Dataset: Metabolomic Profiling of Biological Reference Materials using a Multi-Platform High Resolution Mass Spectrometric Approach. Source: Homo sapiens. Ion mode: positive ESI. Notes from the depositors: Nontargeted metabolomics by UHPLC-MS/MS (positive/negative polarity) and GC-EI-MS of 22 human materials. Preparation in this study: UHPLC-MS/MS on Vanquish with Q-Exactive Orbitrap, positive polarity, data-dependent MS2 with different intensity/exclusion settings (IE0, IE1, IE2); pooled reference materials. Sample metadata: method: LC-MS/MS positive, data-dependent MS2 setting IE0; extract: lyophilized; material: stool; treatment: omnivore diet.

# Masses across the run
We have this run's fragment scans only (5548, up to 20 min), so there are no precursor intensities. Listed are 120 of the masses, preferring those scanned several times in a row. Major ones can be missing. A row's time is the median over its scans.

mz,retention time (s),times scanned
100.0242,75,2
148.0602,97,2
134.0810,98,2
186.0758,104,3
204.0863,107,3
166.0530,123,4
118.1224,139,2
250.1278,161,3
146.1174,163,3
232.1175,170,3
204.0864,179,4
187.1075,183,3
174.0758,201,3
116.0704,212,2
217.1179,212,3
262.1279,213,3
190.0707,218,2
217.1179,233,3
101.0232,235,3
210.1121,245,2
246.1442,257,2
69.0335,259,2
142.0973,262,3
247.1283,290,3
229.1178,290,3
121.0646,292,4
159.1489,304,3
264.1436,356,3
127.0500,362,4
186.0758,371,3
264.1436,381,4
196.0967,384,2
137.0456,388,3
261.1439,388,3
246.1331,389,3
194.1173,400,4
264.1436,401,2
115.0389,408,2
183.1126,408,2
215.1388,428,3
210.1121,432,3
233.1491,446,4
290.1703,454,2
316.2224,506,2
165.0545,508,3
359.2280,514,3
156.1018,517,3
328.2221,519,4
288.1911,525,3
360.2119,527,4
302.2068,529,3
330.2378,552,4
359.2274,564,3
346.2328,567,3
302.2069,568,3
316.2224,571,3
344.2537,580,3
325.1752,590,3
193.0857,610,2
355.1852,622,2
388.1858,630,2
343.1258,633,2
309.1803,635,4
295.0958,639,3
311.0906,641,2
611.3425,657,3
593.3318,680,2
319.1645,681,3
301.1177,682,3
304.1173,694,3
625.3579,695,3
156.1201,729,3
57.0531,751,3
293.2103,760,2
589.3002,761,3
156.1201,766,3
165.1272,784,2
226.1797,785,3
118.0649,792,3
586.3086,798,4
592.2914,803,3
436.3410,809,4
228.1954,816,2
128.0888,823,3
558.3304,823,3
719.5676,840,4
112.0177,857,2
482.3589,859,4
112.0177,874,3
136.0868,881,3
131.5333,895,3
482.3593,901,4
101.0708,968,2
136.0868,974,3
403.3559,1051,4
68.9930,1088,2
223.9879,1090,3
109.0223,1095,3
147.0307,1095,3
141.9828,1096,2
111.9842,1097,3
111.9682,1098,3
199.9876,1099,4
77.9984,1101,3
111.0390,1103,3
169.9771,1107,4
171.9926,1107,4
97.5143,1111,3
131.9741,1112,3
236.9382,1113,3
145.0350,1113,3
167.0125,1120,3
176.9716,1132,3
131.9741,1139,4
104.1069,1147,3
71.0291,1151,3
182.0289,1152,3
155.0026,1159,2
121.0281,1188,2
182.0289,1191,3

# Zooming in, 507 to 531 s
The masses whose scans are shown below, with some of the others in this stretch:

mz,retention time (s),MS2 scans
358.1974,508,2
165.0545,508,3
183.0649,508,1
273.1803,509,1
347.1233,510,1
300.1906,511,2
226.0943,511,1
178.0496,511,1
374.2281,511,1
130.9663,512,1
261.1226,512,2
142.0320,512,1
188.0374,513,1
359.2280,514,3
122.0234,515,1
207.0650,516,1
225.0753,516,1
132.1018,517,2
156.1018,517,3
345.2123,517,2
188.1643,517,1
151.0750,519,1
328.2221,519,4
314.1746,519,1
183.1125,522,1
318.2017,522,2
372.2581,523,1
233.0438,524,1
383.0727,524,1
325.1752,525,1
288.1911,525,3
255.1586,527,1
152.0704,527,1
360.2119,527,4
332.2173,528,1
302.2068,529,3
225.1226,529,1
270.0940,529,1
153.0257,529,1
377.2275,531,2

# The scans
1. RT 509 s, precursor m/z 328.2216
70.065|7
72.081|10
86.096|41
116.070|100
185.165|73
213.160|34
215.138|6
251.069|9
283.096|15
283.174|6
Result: C16H30N3O4+; most likely C16H29N3O4 as [M+H]+. No structure assigned. (p = 0.98). Class: Carboxylic acids and derivatives.
Candidates for C16H29N3O4 [M+H]+, with the chance of each:
  Ile-Val-Pro, CCC(C)C(N)C(=O)NC(C(=O)N1CCCC1C(=O)O)C(C)C (0.10)
  Val-Ile-Pro, CCC(C)C(NC(=O)C(N)C(C)C)C(=O)N1CCCC1C(=O)O (0.08)
  Leu-Val-Pro, CC(C)CC(N)C(=O)NC(C(=O)N1CCCC1C(=O)O)C(C)C (0.06)
  Val-Leu-Pro, CC(C)CC(NC(=O)C(N)C(C)C)C(=O)N1CCCC1C(=O)O (0.04)
  none of these (0.72)
Annotated peaks:
  70.065 C4H8N+
  72.081 C4H10N+
  86.096 C5H12N+
  116.070 C5H10NO2+
  185.165 C10H21N2O+
  213.160 C11H21N2O2+
  215.138 C10H19N2O3+

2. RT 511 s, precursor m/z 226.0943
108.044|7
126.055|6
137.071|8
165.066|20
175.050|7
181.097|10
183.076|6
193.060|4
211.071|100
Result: Low-mass fragments fit 137.071 C7H9N2O+, 108.044 C6H6NO+.

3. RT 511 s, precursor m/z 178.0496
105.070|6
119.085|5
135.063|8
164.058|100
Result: The ion is C9H8NO3+. This scan alone may not settle the call. Much of the strong signal is not assigned to this ion.

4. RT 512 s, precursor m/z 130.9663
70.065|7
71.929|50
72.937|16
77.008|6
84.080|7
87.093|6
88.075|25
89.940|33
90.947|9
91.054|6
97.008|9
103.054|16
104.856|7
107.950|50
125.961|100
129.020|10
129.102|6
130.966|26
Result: Likely inorganic or metal-containing ion. (p = 0.80)

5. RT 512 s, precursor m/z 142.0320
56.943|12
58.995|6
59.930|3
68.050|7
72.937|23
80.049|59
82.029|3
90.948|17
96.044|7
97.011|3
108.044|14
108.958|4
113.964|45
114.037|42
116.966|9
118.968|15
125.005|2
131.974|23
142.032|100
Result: The ion is C6H8NOS+. Possibly formed in the source.

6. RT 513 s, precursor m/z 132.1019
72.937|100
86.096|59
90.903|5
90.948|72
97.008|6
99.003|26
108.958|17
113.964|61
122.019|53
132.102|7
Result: The ion is C6H14NO2+. Much of the strong signal is not assigned to this ion.

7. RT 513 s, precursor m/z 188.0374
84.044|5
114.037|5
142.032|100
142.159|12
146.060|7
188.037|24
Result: [M+H]+ of C7H9NO3S; best candidate, uncertain: O=C(O)C1CSC2CCC(=O)N21. (p = 0.55).
Candidates for C7H9NO3S [M+H]+, with the chance of each:
  O=C(O)C1CSC2CCC(=O)N21 (0.55)
  none of these (0.45)
Annotated peaks:
  84.044 C4H6NO+
  114.037 C5H8NS+
  142.032 C6H8NOS+
  188.037 precursor

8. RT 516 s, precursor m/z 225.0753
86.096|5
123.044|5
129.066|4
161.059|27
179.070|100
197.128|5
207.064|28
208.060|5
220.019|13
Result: C11H13O5+; most likely C11H12O5 as [M+H]+. No structure assigned. (p = 0.85).
Annotated peaks:
  123.044 C7H7O2+
  161.059 C10H9O2+
  179.070 C10H11O3+
  207.064 C11H11O4+

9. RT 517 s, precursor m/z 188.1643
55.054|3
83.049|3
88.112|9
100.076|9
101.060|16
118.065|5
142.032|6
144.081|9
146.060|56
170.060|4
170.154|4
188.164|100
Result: C10H22NO2+; most likely C10H21NO2 as [M+H]+. No structure assigned.

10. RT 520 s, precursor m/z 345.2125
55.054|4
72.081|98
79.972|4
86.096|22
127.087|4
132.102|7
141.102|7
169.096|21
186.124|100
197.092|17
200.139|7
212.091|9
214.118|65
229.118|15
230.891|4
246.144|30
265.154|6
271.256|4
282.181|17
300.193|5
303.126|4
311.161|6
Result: C15H29N4O5+; most likely C15H28N4O5 as [M+H]+. No structure assigned. (p = 0.88).
Candidates for C15H28N4O5 [M+H]+, with the chance of each:
  Val-Asn-Ile, CCC(C)C(NC(=O)C(CC(N)=O)NC(=O)C(N)C(C)C)C(=O)O (0.16)
  Val-Asn-Leu, CC(C)CC(NC(=O)C(CC(N)=O)NC(=O)C(N)C(C)C)C(=O)O (0.14)
  none of these (0.70)
Annotated peaks:
  55.054 C4H7+
  72.081 C4H10N+
  86.096 C5H12N+
  127.087 C6H11N2O+
  132.102 C6H14NO2+
  141.102 C7H13N2O+
  169.096 C8H13N2O2+
  186.124 C8H16N3O2+
  197.092 C9H13N2O3+
  200.139 C9H18N3O2+
  212.091 C10H14NO4+
  214.118 C9H16N3O3+
  229.118 C10H17N2O4+
  246.144 C10H20N3O4+
  265.154 C14H21N2O3+
  282.181 C14H24N3O3+

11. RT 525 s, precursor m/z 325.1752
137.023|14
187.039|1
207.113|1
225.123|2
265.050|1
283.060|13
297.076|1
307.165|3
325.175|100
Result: Tentative composition C16H25N2O5+. This ion alone may not settle the call. (p = 0.67).
Annotated peaks:
  137.023 C7H5O3+
  207.113 C11H15N2O2+
  225.123 C11H17N2O3+
  307.165 C16H23N2O4+
  325.175 precursor

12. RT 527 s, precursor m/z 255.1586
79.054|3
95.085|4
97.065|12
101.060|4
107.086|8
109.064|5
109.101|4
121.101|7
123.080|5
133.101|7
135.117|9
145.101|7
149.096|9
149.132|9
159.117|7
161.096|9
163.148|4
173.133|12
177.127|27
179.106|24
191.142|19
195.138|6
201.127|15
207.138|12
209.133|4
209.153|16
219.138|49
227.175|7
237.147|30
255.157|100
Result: C14H23O4+; most likely C14H22O4 as [M+H]+. No structure assigned. (p = 0.88).
Annotated peaks:
  79.054 C6H7+
  95.085 C7H11+
  97.065 C6H9O+
  101.060 C5H9O2+
  107.086 C8H11+
  109.064 C7H9O+
  109.101 C8H13+
  121.101 C9H13+
  123.080 C8H11O+
  133.101 C10H13+
  135.117 C10H15+
  145.101 C11H13+
  149.096 C10H13O+
  149.132 C11H17+
  159.117 C12H15+
  161.096 C11H13O+
  163.148 C12H19+
  173.133 C13H17+
  177.127 C12H17O+
  179.106 C11H15O2+
  191.142 C13H19O+
  195.138 C12H19O2+
  201.127 C14H17O+
  207.138 C13H19O2+
  209.153 C13H21O2+
  219.138 C14H19O2+
  255.157 precursor

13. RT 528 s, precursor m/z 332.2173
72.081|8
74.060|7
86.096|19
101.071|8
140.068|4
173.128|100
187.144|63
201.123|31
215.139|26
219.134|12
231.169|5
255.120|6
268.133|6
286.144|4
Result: C15H30N3O5+; most likely C15H29N3O5 as [M+H]+. No structure assigned. (p = 0.96).
Candidates for C15H29N3O5 [M+H]+, with the chance of each:
  Thr-Val-Leu, CC(C)CC(NC(=O)C(NC(=O)C(N)C(C)O)C(C)C)C(=O)O (0.20)
  Thr-Val-Ile, CCC(C)C(NC(=O)C(NC(=O)C(N)C(C)O)C(C)C)C(=O)O (0.14)
  none of these (0.66)
Annotated peaks:
  72.081 C4H10N+
  74.060 C3H8NO+
  86.096 C5H12N+
  101.071 C4H9N2O+
  173.128 C8H17N2O2+
  187.144 C9H19N2O2+
  201.123 C9H17N2O3+
  215.139 C10H19N2O3+
  219.134 C9H19N2O4+

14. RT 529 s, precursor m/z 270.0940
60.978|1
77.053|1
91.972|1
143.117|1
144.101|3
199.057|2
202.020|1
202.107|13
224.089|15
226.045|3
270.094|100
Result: C10H17NNaO6+; most likely C10H17NO6 as [M+Na]+. No structure assigned. (p = 0.89). Class: Carboxylic acids and derivatives. This ion alone may not settle the call.
Annotated peaks:
  144.101 C7H14NO2+
  199.057 C7H12NaO5+
  202.107 C9H16NO4+
  224.089 C9H15NNaO4+
  270.094 precursor

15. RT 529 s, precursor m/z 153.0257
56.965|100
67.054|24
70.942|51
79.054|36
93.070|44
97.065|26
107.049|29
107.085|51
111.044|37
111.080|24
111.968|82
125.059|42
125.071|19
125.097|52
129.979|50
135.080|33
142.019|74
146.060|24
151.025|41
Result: Low-mass fragments fit 107.049 C7H7O+, 79.054 C6H7+.

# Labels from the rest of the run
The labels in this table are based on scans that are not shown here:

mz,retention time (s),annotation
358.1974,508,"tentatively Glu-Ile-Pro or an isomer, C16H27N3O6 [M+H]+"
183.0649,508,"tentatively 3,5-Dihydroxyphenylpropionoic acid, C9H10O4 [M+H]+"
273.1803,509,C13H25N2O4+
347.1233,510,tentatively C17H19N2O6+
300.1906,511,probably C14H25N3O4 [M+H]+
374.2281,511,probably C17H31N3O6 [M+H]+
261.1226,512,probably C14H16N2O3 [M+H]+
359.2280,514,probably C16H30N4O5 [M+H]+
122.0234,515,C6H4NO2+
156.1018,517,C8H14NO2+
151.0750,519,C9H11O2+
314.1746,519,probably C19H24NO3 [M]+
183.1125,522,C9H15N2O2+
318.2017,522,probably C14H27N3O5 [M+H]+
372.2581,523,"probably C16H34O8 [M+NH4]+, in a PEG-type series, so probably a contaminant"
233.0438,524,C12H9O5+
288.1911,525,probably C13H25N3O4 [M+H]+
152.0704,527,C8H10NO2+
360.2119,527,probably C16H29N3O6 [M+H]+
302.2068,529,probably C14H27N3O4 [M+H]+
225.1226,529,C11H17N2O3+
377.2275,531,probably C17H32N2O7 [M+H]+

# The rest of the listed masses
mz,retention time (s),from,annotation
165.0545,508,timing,"probably [M+H-H2O]+ of the molecule that gives 183.0649 (tentatively 3,5-Dihydroxyphenylpropionoic acid)"
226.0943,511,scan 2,unassigned
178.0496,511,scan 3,probably C9H8NO3+ (the spectrum may be mixed)
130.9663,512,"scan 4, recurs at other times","probably an inorganic or metal-containing ion (perhaps background, or a peak's tail)"
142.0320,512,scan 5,probably C6H8NOS+
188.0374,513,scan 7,"tentatively O=C(O)C1CSC2CCC(=O)N21, C7H9NO3S [M+H]+"
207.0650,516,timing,probably [M+H-H2O]+ of the molecule that gives 225.0753 (C11H12O5)
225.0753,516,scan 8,probably C11H12O5 [M+H]+
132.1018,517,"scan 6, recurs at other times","probably C6H14NO2+ (the spectrum may be mixed) (perhaps background, or a peak's tail)"
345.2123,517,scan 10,probably C15H28N4O5 [M+H]+
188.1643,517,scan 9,probably C10H21NO2 [M+H]+
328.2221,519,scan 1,probably C16H29N3O4 [M+H]+
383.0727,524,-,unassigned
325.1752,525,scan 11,tentatively C16H25N2O5+
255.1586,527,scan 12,probably C14H22O4 [M+H]+
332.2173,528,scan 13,probably C15H29N3O5 [M+H]+
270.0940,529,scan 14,probably C10H17NO6 [M+Na]+
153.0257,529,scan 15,unassigned

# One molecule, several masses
- At 508 s, 2 masses probably come from one molecule, tentatively 3,5-Dihydroxyphenylpropionoic acid (C9H10O4): 183.0649 [M+H]+ and 165.0545 [M+H-H2O]+.
- At 516 s, 2 masses probably come from one molecule, C11H12O5: 225.0753 [M+H]+ and 207.0650 [M+H-H2O]+.